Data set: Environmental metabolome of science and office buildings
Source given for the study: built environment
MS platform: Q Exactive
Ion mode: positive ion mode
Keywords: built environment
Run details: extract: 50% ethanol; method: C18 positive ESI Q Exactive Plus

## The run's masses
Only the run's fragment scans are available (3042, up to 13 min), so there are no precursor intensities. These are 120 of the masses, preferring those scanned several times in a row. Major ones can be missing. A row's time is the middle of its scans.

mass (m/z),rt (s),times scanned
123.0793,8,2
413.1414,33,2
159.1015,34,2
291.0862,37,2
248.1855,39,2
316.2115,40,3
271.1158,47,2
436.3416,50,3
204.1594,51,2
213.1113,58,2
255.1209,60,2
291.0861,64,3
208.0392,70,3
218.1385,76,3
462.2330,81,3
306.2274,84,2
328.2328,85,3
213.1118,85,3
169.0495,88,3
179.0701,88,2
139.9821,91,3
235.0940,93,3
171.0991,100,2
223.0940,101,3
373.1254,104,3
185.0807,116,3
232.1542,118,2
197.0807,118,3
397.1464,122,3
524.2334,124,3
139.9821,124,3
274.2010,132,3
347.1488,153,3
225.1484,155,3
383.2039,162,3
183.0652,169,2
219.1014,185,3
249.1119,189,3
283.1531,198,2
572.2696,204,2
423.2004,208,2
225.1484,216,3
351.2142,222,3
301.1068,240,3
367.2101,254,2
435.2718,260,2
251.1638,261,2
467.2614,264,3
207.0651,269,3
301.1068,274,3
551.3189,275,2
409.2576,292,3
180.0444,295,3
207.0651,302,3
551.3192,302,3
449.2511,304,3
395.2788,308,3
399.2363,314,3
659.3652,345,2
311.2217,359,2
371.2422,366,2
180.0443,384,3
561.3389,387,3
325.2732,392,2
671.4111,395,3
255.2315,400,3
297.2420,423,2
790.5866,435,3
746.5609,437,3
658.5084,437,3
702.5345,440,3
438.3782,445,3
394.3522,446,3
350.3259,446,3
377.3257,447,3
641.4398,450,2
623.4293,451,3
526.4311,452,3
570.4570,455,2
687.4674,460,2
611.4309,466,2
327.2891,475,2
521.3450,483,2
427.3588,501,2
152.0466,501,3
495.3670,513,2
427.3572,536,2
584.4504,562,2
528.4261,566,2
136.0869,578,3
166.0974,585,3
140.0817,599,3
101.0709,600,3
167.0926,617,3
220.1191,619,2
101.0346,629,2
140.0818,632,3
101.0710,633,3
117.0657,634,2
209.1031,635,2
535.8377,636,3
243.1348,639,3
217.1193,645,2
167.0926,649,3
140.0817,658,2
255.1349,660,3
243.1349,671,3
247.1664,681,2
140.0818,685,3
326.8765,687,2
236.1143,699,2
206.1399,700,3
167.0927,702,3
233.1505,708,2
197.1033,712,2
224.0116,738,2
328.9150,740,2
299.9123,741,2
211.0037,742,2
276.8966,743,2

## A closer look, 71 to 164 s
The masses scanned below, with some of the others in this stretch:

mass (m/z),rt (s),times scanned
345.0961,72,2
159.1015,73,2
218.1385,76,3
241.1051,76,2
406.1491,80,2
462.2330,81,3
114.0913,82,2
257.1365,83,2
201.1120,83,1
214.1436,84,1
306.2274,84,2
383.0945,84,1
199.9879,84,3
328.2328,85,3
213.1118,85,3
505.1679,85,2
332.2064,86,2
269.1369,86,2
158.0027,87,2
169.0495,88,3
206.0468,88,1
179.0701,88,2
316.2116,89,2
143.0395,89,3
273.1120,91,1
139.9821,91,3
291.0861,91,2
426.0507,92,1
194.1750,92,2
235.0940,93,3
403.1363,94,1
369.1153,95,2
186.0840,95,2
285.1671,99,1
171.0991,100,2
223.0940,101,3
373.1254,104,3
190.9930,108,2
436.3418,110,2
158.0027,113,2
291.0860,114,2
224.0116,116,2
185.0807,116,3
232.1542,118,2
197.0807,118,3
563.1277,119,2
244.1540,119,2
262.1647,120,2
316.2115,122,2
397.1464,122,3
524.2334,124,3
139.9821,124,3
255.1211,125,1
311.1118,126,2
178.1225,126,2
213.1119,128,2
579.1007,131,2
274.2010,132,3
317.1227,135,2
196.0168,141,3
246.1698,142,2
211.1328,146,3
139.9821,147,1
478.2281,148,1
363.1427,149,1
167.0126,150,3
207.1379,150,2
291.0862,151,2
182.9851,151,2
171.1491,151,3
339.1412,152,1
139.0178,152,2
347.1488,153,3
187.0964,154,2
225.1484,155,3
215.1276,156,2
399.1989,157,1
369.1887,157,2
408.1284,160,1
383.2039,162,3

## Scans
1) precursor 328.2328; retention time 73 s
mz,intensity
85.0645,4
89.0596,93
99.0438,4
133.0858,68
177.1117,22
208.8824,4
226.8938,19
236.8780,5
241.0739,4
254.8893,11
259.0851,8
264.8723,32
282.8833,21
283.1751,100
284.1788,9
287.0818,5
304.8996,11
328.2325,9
Ion formula probably C14H34NO7+.
Annotated peaks: 89.0596 = C4H9O2+; 99.0438 = C5H7O2+; 133.0858 = C6H13O3+; 177.1117 = C8H17O4+; 283.1751 = C12H27O7+ (C2H7N lost); 328.2325 = precursor
Chance of each structure for C14H30O7 [M+NH4]+: CCOCCOCCOCCOCCOCCOCCO, p=0.28; CCC(O)COCCOCCOCCOCCOCCO, p=0.07; not listed, p=0.65

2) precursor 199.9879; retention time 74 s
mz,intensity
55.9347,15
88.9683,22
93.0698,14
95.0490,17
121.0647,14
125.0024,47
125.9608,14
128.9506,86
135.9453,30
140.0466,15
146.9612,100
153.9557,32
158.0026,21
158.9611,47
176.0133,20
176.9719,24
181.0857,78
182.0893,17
Likely iron adduct ion: FeC5H8N2O3+.

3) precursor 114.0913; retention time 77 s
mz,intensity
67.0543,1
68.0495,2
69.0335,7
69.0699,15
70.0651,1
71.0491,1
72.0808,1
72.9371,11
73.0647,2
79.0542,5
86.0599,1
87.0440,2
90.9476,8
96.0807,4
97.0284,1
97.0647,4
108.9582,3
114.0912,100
C6H12NO+; most likely C6H11NO as [M+H]+. No structure assigned.
Annotated peaks: 67.0543 = C5H7+ (CH5NO lost); 68.0495 = C4H6N+ (C2H6O lost); 69.0335 = C4H5O+ (C2H7N lost); 69.0699 = C5H9+ (CH3NO lost); 70.0651 = C4H8N+ (C2H4O lost); 71.0491 = C4H7O+ (C2H5N lost); 72.0808 = C4H10N+ (C2H2O lost); 73.0647 = C4H9O+ (C2H3N lost); 79.0542 = C6H7+ (H2O + NH3 lost); 86.0599 = C4H8NO+ (C2H4 lost); 96.0807 = C6H10N+ (H2O lost); 97.0647 = C6H9O+ (NH3 lost); 114.0912 = precursor
Chance of each structure for C6H11NO [M+H]+: Caprolactam, OC1=NCCCCC1, p=0.25; 3-iminohexan-2-one, CCCC(=N)C(C)=O, p=0.05; not listed, p=0.70

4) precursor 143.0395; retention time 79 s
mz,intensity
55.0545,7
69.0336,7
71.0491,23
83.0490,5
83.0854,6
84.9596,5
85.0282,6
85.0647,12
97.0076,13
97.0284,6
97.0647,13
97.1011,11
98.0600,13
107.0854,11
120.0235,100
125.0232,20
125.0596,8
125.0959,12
Low-mass fragments fit 98.0600 C5H8NO+, 97.0647 C6H9O+, 83.0490 C5H7O+, 71.0491 C4H7O+, 69.0336 C4H5O+.

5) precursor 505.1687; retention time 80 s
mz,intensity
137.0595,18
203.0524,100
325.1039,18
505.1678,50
Tentatively Hovetrichoside A, COc1cc(C(CO)C(OC2OC(CO)C(O)C(O)C2O)c2ccc(O)c(OC)c2)ccc1O or a related isomer (C23H30O11, [M+Na]+). Class: Stilbenes.
Annotated peaks: 137.0595 = C8H9O2+; 203.0524 = C6H12NaO6+; 325.1039 = C17H18NaO5+; 505.1678 = precursor

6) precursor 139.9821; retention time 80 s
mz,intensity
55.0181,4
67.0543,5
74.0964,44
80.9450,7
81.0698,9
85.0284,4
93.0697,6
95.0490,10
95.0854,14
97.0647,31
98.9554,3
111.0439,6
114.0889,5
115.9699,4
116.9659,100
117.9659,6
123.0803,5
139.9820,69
Not annotated.

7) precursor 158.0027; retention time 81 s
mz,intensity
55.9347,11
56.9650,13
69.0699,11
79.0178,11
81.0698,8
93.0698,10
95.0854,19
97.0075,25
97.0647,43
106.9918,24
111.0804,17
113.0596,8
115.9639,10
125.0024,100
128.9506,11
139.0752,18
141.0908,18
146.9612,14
Low-mass fragments fit 79.0178 C5H3O+.

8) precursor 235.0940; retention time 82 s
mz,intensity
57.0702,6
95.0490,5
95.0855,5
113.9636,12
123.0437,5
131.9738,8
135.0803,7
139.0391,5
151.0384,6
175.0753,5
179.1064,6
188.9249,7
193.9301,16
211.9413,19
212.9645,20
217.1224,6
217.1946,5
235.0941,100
Ion formula probably C11H16NaO4+.

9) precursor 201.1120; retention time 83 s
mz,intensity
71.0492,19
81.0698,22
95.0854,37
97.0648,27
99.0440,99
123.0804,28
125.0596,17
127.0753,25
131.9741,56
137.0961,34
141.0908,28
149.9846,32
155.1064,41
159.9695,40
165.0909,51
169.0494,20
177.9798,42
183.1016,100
C10H17O4+; most likely C10H16O4 as [M+H]+. No structure assigned.
Annotated peaks: 71.0492 = C4H7O+; 81.0698 = C6H9+; 95.0854 = C7H11+; 97.0648 = C6H9O+; 99.0440 = C5H7O2+; 125.0596 = C7H9O2+ (C3H8O2 lost); 127.0753 = C7H11O2+ (C3H6O2 lost); 137.0961 = C9H13O+ (CH2O2 + H2O lost); 141.0908 = C8H13O2+ (C2H4O2 lost); 155.1064 = C9H15O2+ (CH2O2 lost); 165.0909 = C10H13O2+ (2 H2O lost); 183.1016 = C10H15O3+ (H2O lost)
Chance of each structure for C10H16O4 [M+H]+: 6,9-dioxo-decanoic acid, CC(=O)CCC(=O)CCCCC(=O)O, p=0.30; not listed, p=0.70

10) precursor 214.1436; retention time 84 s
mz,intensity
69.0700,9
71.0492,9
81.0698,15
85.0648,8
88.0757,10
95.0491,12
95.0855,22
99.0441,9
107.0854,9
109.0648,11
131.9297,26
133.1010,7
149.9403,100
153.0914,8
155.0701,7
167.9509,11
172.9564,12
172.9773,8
C11H20NO3+; most likely C11H16O3 as [M+NH4]+. No structure assigned. Some main peaks are unassigned, so the spectrum may be mixed.

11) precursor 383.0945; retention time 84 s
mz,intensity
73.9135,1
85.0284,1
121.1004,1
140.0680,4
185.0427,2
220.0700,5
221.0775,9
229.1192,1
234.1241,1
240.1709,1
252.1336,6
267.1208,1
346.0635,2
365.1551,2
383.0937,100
Ion formula probably C15H20NaO10+.
Annotated peaks: 85.0284 = C4H5O2+; 185.0427 = C6H10NaO5+; 220.0700 = C10H13NaO4+•; 221.0775 = C10H14NaO4+; 267.1208 = C12H20NaO5+; 383.0937 = precursor

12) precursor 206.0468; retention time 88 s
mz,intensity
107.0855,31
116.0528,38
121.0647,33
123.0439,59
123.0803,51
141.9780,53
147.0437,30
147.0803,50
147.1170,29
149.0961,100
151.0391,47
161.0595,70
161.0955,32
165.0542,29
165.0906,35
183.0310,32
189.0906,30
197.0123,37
No confident match or formula.

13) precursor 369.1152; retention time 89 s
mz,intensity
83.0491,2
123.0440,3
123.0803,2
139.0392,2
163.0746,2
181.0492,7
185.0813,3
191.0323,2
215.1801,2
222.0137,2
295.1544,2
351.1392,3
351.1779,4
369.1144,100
Ion formula probably C15H22NaO9+.
Annotated peaks: 83.0491 = C5H7O+; 123.0440 = C7H7O2+; 139.0392 = C7H7O3+; 163.0746 = C10H11O2+; 181.0492 = C9H9O4+; 185.0813 = C9H13O4+; 191.0323 = C8H8NaO4+; 222.0137 = C8H7NaO6+•; 369.1144 = precursor

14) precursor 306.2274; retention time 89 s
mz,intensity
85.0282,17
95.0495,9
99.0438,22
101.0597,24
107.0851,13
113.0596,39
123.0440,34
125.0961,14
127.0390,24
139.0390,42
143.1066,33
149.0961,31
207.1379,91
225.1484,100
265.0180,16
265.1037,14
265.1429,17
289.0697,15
Ion formula probably C15H32NO5+. The call may need more than this one scan.
Annotated peaks: 85.0282 = C4H5O2+; 95.0495 = C6H7O+; 99.0438 = C5H7O2+; 101.0597 = C5H9O2+; 107.0851 = C8H11+; 113.0596 = C6H9O2+; 123.0440 = C7H7O2+; 127.0390 = C6H7O3+; 139.0390 = C7H7O3+; 143.1066 = C8H15O2+; 149.0961 = C10H13O+; 207.1379 = C13H19O2+; 225.1484 = C13H21O3+

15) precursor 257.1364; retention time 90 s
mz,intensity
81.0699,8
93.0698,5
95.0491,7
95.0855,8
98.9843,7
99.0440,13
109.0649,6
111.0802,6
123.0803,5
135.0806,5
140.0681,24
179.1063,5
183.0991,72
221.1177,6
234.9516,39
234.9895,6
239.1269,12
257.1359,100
Precursor loses H2O to 239.1269. Low-mass fragments fit 111.0802 C7H11O+, 99.0440 C5H7O2+, 95.0855 C7H11+, 95.0491 C6H7O+, 93.0698 C7H9+, 81.0699 C6H9+.

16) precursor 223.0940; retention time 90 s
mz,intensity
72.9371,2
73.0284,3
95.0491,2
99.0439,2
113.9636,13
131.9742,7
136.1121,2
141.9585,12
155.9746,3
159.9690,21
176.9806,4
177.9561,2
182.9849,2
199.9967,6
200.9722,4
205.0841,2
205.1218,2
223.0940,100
Ion formula probably C10H16NaO4+. This ion alone may not settle the call.

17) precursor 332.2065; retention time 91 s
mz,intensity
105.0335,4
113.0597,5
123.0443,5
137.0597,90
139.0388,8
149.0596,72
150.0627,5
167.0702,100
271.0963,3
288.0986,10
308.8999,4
C16H30NO6+; most likely C16H26O6 as [M+NH4]+. No structure assigned. This scan alone may not settle the call.
Annotated peaks: 113.0597 = C6H9O2+; 123.0443 = C7H7O2+; 137.0597 = C8H9O2+; 139.0388 = C7H7O3+; 149.0596 = C9H9O2+; 167.0702 = C9H11O3+

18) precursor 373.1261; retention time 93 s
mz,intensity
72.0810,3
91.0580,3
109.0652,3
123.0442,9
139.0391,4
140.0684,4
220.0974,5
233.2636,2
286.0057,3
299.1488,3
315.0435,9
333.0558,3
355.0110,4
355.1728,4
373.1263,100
Low-mass fragments fit 139.0391 C7H7O3+, 123.0442 C7H7O2+, 109.0652 C7H9O+, 72.0810 C4H10N+.

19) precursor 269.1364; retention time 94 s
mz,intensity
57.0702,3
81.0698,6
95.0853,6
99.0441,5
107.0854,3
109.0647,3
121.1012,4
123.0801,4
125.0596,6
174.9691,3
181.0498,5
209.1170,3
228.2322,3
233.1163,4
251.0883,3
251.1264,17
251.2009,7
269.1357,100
Ion formula probably C12H22NaO5+. This ion alone may not settle the call.
Annotated peaks: 57.0702 = C4H9+; 81.0698 = C6H9+; 95.0853 = C7H11+; 99.0441 = C5H7O2+; 107.0854 = C8H11+; 109.0647 = C7H9O+; 125.0596 = C7H9O2+; 209.1170 = C12H17O3+; 269.1357 = precursor

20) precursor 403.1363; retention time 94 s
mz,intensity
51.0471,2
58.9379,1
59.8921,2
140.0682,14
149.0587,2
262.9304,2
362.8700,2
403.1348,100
Ion formula probably C19H24NaO8+. This scan alone may not settle the call.

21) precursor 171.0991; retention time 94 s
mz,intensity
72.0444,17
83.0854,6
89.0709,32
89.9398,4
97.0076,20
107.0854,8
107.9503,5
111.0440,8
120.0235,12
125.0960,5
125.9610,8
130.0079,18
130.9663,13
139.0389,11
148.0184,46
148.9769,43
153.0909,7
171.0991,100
Low-mass fragments fit 111.0440 C6H7O2+.

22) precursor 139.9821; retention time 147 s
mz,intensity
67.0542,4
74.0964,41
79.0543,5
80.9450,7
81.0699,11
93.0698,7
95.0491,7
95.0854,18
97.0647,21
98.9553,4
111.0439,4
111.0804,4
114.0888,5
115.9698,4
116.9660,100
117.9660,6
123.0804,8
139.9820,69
Unknown.

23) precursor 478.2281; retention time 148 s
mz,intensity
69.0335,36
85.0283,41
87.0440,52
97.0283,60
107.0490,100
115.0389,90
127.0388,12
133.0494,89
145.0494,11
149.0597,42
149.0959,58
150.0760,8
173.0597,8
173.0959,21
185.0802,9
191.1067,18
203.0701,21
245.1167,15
[M+NH4]+ of C21H32O11; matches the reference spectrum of CC(CCc1ccc(O)cc1)OC1OC(COC2OCC(O)(CO)C2O)C(O)C(O)C1O. A positional isomer or stereoisomer could give the same spectrum.
Annotated peaks: 69.0335 = C4H5O+; 85.0283 = C4H5O2+; 87.0440 = C4H7O2+; 97.0283 = C5H5O2+; 107.0490 = C7H7O+; 115.0389 = C5H7O3+; 127.0388 = C6H7O3+; 133.0494 = C5H9O4+; 145.0494 = C6H9O4+; 149.0597 = C9H9O2+; 149.0959 = C10H13O+; 150.0760 = C5H12NO4+; 173.0597 = C11H9O2+; 173.0959 = C12H13O+; 191.1067 = C12H15O2+; 203.0701 = C12H11O3+; 245.1167 = C15H17O3+

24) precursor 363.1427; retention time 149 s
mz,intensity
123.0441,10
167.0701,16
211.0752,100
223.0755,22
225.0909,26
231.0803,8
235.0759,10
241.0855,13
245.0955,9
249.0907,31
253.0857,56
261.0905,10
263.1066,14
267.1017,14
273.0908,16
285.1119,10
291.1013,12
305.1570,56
C19H23O7+; most likely C19H22O7 as [M+H]+. No structure assigned.
Annotated peaks: 123.0441 = C7H7O2+; 167.0701 = C9H11O3+; 211.0752 = C14H11O2+; 225.0909 = C15H13O2+; 231.0803 = C17H11O+; 235.0759 = C16H11O2+; 241.0855 = C15H13O3+; 245.0955 = C18H13O+; 249.0907 = C17H13O2+; 253.0857 = C16H13O3+; 261.0905 = C18H13O2+; 263.1066 = C18H15O2+; 267.1017 = C17H15O3+; 273.0908 = C19H13O2+; 285.1119 = C17H17O4+ (C2H6O3 lost); 291.1013 = C19H15O3+
Chance of each structure for C19H22O7 [M+H]+: Giffonin P, Oc1ccc2cc1-c1cc(ccc1O)CC(O)C(O)C(O)C(O)C(O)C2, p=0.44; not listed, p=0.56

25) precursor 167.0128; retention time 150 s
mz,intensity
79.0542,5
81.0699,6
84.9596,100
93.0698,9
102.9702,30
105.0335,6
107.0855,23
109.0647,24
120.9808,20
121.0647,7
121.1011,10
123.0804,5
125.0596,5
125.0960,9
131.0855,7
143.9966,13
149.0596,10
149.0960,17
Likely calcium adduct ion: CaC5H7N2O2+.

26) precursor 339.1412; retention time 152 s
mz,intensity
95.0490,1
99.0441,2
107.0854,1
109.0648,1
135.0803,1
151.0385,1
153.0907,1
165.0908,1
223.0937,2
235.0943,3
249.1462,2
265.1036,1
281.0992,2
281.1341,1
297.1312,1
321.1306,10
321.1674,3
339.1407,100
C15H24NaO7+; most likely C15H24O7 as [M+Na]+. No structure assigned.
Annotated peaks: 95.0490 = C6H7O+; 99.0441 = C5H7O2+; 107.0854 = C8H11+; 109.0648 = C7H9O+; 135.0803 = C9H11O+; 151.0385 = C8H7O3+; 153.0907 = C9H13O2+; 165.0908 = C10H13O2+; 223.0937 = C10H16NaO4+; 235.0943 = C11H16NaO4+; 249.1462 = C13H22NaO3+ (C2H2O4 lost); 265.1036 = C12H18NaO5+ (C3H6O2 lost); 281.0992 = C12H18NaO6+ (C3H6O lost); 297.1312 = C13H22NaO6+ (C2H2O lost); 321.1306 = C15H22NaO6+ (H2O lost); 339.1407 = precursor

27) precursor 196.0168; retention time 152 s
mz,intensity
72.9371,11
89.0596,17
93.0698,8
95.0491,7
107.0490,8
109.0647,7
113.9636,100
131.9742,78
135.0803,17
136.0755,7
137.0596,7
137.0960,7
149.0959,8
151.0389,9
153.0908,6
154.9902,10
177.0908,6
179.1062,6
Likely iron adduct ion: FeC6H10N3O+.

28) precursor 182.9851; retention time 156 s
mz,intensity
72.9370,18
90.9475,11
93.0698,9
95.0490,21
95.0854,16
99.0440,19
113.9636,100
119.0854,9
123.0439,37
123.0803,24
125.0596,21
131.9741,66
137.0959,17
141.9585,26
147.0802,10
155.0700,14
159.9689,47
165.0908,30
Likely iron adduct ion: FeC5H7N2O2+.

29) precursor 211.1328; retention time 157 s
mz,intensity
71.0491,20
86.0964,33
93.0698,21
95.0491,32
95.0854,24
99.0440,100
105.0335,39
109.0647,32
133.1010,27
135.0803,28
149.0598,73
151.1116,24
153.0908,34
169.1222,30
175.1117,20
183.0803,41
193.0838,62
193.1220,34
Precursor loses H2O to 193.1220, 2 H2O to 175.1117, C2H2O to 169.1222, C2H4O2 to 151.1116. Low-mass fragments fit 169.1222 C10H17O2+, 151.1116 C10H15O+, 135.0803 C9H11O+, 133.1010 C10H13+, 109.0647 C7H9O+, 99.0440 C5H7O2+, 95.0854 C7H11+, 95.0491 C6H7O+, 93.0698 C7H9+, 86.0964 C5H12N+, 71.0491 C4H7O+. Commonly read as 86.0964 (leucine or isoleucine immonium), though other structures fit.

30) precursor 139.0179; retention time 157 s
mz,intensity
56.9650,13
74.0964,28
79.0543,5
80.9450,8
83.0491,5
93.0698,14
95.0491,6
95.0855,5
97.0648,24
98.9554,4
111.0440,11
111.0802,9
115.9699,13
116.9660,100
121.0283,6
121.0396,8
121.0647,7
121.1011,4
Unassigned.

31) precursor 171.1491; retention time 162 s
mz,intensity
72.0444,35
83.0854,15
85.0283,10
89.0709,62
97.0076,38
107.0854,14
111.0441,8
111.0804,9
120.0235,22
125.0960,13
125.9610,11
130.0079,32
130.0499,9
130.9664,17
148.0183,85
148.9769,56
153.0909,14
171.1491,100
Composition C9H19N2O+; not identified further. This scan alone may not settle the call. Some main peaks are unassigned, so the spectrum may be mixed.

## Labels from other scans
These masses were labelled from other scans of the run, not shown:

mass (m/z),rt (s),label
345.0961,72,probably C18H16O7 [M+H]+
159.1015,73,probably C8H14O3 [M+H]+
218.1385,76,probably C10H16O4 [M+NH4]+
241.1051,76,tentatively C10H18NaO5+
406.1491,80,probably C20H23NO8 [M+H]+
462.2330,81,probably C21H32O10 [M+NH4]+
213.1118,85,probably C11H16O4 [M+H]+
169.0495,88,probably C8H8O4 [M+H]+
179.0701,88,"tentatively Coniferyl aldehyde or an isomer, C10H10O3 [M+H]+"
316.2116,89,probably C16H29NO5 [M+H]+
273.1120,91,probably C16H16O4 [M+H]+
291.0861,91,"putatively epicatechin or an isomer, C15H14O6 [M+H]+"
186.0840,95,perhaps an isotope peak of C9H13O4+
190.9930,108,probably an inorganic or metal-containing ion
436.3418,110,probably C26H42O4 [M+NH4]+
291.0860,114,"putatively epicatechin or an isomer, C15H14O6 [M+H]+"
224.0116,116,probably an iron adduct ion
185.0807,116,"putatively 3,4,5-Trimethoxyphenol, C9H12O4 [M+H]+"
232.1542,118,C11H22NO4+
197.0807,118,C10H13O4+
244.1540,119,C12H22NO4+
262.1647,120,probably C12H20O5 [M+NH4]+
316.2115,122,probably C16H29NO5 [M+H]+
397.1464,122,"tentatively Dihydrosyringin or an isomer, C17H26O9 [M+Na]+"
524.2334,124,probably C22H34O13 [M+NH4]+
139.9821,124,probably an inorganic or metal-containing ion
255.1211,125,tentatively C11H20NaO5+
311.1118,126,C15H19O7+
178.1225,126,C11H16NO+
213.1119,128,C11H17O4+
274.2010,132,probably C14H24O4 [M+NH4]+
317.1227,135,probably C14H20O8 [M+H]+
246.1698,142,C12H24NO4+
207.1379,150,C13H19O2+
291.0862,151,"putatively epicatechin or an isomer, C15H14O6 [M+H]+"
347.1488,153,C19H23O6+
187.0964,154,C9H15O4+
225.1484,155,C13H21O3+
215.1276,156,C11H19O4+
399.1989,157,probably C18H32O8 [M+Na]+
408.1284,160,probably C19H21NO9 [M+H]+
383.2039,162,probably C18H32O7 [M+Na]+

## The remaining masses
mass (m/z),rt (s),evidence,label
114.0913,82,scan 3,probably C6H11NO [M+H]+
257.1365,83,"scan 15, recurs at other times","unassigned (perhaps background, or a peak's tail)"
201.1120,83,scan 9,probably C10H16O4 [M+H]+
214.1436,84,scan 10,probably C11H16O3 [M+NH4]+ (the spectrum may be mixed)
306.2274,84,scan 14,tentatively C15H32NO5+
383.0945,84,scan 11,tentatively C15H20NaO10+
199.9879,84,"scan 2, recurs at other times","probably an iron adduct ion (perhaps background, or a peak's tail)"
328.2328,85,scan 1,tentatively C14H34NO7+
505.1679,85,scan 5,"tentatively Hovetrichoside A or an isomer, C23H30O11 [M+Na]+"
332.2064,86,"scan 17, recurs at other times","probably C16H26O6 [M+NH4]+ (perhaps background, or a peak's tail)"
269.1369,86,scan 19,tentatively C12H22NaO5+
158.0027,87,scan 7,unassigned
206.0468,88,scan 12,unassigned
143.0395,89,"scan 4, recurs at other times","unassigned (perhaps background, or a peak's tail)"
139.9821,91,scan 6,unassigned
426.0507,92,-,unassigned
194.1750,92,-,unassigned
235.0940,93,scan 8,tentatively C11H16NaO4+
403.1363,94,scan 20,tentatively C19H24NaO8+
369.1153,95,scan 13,tentatively C15H22NaO9+
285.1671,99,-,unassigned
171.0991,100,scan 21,unassigned
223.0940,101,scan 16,tentatively C10H16NaO4+
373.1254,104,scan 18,unassigned
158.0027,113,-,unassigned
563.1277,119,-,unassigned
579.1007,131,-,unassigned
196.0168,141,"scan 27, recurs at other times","probably an iron adduct ion (perhaps background, or a peak's tail)"
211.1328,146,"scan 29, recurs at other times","unassigned (perhaps background, or a peak's tail)"
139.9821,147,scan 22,unassigned
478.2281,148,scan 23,"putatively CC(CCc1ccc(O)cc1)OC1OC(COC2OCC(O)(CO)C2O)C(O)C(O)C1O or an isomer, C21H32O11 [M+NH4]+"
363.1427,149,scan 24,probably C19H22O7 [M+H]+
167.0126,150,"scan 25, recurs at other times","probably a calcium adduct ion (perhaps background, or a peak's tail)"
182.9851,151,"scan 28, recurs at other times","probably an iron adduct ion (perhaps background, or a peak's tail)"
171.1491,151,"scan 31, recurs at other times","probably C9H19N2O+ (the spectrum may be mixed) (perhaps background, or a peak's tail)"
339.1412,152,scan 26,probably C15H24O7 [M+Na]+
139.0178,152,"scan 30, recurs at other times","unassigned (perhaps background, or a peak's tail)"
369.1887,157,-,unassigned